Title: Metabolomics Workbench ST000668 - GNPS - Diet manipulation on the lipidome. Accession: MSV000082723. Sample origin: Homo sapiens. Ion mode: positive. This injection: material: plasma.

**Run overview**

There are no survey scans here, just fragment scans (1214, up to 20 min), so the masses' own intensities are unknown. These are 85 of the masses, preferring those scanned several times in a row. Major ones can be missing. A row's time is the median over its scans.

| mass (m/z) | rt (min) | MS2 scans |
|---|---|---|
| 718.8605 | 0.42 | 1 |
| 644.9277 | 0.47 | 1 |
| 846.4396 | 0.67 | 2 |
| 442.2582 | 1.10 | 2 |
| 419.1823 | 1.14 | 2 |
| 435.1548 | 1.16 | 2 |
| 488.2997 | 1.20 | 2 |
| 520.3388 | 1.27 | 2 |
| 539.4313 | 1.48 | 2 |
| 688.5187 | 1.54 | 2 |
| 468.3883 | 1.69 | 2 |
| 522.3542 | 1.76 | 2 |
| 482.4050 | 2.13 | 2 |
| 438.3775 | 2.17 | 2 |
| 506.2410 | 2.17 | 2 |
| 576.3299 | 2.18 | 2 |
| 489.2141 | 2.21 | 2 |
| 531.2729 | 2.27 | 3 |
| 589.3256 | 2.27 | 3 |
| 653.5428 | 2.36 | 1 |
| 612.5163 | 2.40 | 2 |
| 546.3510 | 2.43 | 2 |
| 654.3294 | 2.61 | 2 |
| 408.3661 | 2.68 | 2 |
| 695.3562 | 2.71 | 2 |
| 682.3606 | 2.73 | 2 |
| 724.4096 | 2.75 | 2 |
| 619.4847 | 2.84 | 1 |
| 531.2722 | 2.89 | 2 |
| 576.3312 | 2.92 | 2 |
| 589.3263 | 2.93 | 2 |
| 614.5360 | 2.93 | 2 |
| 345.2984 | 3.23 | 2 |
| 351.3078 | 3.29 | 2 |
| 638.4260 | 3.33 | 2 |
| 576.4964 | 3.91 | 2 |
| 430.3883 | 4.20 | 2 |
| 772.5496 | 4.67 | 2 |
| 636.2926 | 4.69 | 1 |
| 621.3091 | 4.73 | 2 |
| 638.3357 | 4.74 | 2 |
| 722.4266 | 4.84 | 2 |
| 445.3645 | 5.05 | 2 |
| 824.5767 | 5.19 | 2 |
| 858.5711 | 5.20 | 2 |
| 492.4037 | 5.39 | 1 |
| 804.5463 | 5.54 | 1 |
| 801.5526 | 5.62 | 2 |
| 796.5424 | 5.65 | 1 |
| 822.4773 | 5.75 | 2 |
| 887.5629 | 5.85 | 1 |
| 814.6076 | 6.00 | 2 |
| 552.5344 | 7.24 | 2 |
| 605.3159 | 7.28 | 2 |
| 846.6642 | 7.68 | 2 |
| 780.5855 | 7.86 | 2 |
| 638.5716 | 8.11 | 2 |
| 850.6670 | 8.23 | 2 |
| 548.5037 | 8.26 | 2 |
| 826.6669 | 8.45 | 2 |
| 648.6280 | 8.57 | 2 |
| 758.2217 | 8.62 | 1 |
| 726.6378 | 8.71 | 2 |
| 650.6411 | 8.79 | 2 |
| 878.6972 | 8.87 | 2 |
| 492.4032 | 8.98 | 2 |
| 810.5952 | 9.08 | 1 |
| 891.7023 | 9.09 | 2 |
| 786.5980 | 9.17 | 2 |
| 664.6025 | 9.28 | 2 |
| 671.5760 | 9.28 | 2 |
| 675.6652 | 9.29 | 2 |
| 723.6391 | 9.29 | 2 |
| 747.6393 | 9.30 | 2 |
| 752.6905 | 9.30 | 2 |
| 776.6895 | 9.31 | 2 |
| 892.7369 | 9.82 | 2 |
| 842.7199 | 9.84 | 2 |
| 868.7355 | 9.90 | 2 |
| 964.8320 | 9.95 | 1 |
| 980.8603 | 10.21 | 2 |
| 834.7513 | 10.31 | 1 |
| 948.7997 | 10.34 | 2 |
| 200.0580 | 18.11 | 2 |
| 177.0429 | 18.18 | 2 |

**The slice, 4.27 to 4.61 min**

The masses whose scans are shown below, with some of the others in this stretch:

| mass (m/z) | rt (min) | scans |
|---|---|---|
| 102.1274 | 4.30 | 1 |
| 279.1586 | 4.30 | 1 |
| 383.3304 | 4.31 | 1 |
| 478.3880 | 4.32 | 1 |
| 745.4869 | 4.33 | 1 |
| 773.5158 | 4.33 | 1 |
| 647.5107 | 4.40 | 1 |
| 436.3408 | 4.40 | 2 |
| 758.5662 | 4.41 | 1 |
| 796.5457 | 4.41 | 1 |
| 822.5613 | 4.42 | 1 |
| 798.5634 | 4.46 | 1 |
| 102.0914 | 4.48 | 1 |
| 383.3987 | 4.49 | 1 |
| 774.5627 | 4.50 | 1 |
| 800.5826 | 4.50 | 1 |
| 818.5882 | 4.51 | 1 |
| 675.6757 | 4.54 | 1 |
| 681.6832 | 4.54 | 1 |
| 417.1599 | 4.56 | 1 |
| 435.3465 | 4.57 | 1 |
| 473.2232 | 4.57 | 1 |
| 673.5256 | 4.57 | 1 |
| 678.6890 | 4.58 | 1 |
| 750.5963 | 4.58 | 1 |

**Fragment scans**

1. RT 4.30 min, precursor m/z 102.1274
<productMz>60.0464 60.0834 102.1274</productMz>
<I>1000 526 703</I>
Ion formula probably C6H16N+. Some main peaks are unassigned, so the spectrum may be mixed.

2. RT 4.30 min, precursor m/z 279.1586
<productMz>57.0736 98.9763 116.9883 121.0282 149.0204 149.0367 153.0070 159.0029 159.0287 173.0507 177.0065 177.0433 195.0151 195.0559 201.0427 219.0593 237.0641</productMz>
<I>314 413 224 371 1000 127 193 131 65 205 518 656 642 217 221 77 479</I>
Composition C16H23O4+; not identified further. Some main peaks are unassigned, so the spectrum may be mixed.

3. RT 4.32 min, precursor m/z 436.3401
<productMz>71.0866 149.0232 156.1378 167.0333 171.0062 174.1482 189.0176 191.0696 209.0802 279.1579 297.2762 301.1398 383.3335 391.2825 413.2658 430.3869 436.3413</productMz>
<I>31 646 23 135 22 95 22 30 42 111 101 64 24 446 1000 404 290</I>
Ion formula probably C26H46NO4+. This scan alone may not settle the call.

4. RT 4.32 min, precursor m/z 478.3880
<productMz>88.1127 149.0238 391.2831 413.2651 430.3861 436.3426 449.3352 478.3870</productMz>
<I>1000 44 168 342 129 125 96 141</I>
Ion formula probably C29H52NO4+. The call may need more than this one scan. (p = 0.62).
Fragment ions:
- 88.1127 C5H14N+
- 149.0238 C8H5O3+
- 391.2831 C24H39O4+ loss of C5H13N
- 436.3426 C26H46NO4+ loss of C3H6
- 478.3870 C29H52NO4+ precursor

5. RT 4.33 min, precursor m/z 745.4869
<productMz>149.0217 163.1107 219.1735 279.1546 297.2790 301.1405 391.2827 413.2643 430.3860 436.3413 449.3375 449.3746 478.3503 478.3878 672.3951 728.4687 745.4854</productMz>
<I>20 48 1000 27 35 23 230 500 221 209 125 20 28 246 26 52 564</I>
Tentatively CC(C)(C)c1cc(Cn2c(=O)n(Cc3cc(C(C)(C)C)c(O)c(C(C)(C)C)c3)c(=O)n(Cc3cc(C(C)(C)C)c(O)c(C(C)(C)C)c3)c2=O)ccc1O (C44H61N3O6, [M+NH4]+). This scan alone may not settle the call. (p = 0.53).
Possible structures for C44H61N3O6 [M+NH4]+ (probability):
- CC(C)(C)c1cc(Cn2c(=O)n(Cc3cc(C(C)(C)C)c(O)c(C(C)(C)C)c3)c(=O)n(Cc3cc(C(C)(C)C)c(O)c(C(C)(C)C)c3)c2=O)ccc1O, p=0.53
- other, p=0.47
Fragment ions:
- 219.1735 C15H23O+
- 413.2643 C21H37N2O6+
- 430.3860 C25H52NO4+
- 436.3413 C26H46NO4+
- 449.3375 C26H45N2O4+
- 745.4854 C44H65N4O6+ precursor

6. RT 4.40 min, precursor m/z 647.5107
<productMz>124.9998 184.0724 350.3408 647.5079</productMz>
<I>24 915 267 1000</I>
Likely formula C35H71N2O6P ([M+H]+, ion C35H72N2O6P+). (p = 0.96).
Fragment ions:
- 184.0724 C5H15NO4P+
- 350.3408 C23H44NO+
- 647.5079 C35H72N2O6P+ precursor

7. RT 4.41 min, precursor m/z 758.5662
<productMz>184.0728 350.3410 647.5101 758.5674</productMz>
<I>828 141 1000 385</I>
[M+H]+ of PC 34:2, C42H80NO8P (rule-based lipid annotation).
Fragment ions:
- 184.0728 C5H15NO4P+
- 350.3410 C23H44NO+
- 758.5674 C42H81NO8P+ precursor

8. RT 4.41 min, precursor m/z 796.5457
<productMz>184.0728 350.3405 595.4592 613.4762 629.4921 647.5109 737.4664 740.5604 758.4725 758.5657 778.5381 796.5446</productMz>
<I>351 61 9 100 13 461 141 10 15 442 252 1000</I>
Ion formula probably C44H79NO9P+.

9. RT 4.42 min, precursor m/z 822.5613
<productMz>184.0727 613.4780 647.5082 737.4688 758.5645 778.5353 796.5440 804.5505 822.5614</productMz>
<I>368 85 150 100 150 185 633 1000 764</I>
A weak lead: PC 38:6;O, C46H80NO9P, [M+H]+. (p = 0.62).
Fragment ions:
- 184.0727 C5H15NO4P+
- 778.5353 C44H77NO8P+ loss of C2H4O
- 796.5440 C44H79NO9P+ loss of C2H2
- 804.5505 C46H79NO8P+ loss of H2O
- 822.5614 C46H81NO9P+ precursor

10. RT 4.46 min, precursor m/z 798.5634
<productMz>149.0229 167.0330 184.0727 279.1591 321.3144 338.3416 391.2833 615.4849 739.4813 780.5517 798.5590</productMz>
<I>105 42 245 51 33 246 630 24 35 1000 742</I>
Likely formula C44H80NO9P ([M+H]+, ion C44H81NO9P+). (p = 0.89).
Fragment ions:
- 149.0229 C8H5O3+
- 167.0330 C8H7O4+
- 184.0727 C5H15NO4P+
- 279.1591 C16H23O4+
- 338.3416 C22H44NO+
- 391.2833 C24H39O4+
- 780.5517 C44H79NO8P+ loss of H2O
- 798.5590 C44H81NO9P+ precursor

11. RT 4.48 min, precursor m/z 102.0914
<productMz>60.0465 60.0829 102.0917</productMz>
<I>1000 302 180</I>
Ion formula probably C5H12NO+. Some main peaks are unassigned, so the spectrum may be mixed.

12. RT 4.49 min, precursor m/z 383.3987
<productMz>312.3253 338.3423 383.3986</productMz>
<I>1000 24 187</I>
Composition C24H51N2O+; not identified further. (p = 0.98).
Fragment ions:
- 312.3253 C20H42NO+ loss of C4H9N
- 383.3986 C24H51N2O+ precursor

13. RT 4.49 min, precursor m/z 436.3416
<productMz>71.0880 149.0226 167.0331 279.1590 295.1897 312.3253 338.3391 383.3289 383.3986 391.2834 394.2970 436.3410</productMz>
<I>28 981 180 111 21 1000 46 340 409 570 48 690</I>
Ion formula probably C26H46NO4+. (p = 0.83). Likely class: Benzene and substituted derivatives.
Fragment ions:
- 149.0226 C8H5O3+
- 167.0331 C8H7O4+
- 279.1590 C16H23O4+
- 312.3253 C20H42NO+
- 391.2834 C24H39O4+ loss of C2H7N
- 394.2970 C23H40NO4+ loss of C3H6
- 436.3410 C26H46NO4+ precursor

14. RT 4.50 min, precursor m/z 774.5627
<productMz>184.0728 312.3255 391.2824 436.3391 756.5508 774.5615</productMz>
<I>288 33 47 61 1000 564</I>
A weak lead: PC 34:2;O, C42H80NO9P, [M+H]+. This scan alone may not settle the call. (p = 0.70).
Fragment ions:
- 184.0728 C5H15NO4P+
- 391.2824 C24H39O4+
- 756.5508 C42H79NO8P+ loss of H2O
- 774.5615 C42H81NO9P+ precursor

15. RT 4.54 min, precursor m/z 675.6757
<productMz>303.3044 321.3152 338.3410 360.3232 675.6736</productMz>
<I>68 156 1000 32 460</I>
Composition C44H87N2O2+; not identified further. (p = 0.98). Likely class: Fatty Acyls.
Fragment ions:
- 303.3044 C22H39+
- 321.3152 C22H41O+
- 338.3410 C22H44NO+
- 675.6736 C44H87N2O2+ precursor

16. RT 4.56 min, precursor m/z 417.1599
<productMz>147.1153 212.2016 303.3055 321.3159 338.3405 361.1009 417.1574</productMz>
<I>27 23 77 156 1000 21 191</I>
Ion formula probably C19H31O6P2+. This scan alone may not settle the call. Some main peaks are unassigned, so the spectrum may be mixed.

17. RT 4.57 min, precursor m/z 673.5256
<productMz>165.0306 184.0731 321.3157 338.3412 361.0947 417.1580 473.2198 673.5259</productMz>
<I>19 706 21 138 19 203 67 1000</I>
Lipid: SM 32:2;O2 (C37H73N2O6P, [M+H]+).
Fragment ions:
- 184.0731 C5H15NO4P+
- 338.3412 C22H44NO+
- 673.5259 C37H74N2O6P+ precursor

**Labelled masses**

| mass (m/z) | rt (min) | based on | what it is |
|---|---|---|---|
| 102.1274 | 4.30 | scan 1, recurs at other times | tentatively C6H16N+ (the spectrum may be mixed) (perhaps background, or a peak's tail) |
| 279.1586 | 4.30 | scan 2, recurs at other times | probably C16H23O4+ (the spectrum may be mixed) (perhaps background, or a peak's tail) |
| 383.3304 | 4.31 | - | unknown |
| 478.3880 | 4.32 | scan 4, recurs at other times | tentatively C29H52NO4+ (perhaps background, or a peak's tail) |
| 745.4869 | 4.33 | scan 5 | tentatively CC(C)(C)c1cc(Cn2c(=O)n(Cc3cc(C(C)(C)C)c(O)c(C(C)(C)C)c3)c(=O)n(Cc3cc(C(C)(C)C)c(O)c(C(C)(C)C)c3)c2=O)ccc1O, C44H61N3O6 [M+NH4]+, usually a lab contaminant |
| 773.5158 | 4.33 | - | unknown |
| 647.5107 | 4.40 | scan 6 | probably C35H71N2O6P [M+H]+ |
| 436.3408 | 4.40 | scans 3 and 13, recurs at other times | tentatively C26H46NO4+ (perhaps background, or a peak's tail) |
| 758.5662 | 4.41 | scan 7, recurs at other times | PC 34:2, C42H80NO8P [M+H]+ (perhaps background, or a peak's tail) |
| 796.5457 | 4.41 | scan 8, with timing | tentatively C44H79NO9P+, though it may just be [M+Na]+ of the molecule that gives 774.5627 (tentatively PC 34:2;O) |
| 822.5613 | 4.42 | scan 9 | tentatively PC 38:6;O, C46H80NO9P [M+H]+ |
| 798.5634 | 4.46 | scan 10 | probably C44H80NO9P [M+H]+ |
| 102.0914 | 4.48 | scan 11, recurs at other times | tentatively C5H12NO+ (the spectrum may be mixed) (perhaps background, or a peak's tail) |
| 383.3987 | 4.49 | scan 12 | C24H51N2O+ |
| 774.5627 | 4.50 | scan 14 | tentatively PC 34:2;O, C42H80NO9P [M+H]+ |
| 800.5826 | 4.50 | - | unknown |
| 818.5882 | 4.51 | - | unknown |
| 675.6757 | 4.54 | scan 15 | C44H87N2O2+ |
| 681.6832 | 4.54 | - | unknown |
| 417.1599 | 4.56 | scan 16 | tentatively C19H31O6P2+ (the spectrum may be mixed) |
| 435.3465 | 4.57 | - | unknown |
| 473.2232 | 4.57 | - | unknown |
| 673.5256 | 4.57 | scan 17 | SM 32:2;O2, C37H73N2O6P [M+H]+ |
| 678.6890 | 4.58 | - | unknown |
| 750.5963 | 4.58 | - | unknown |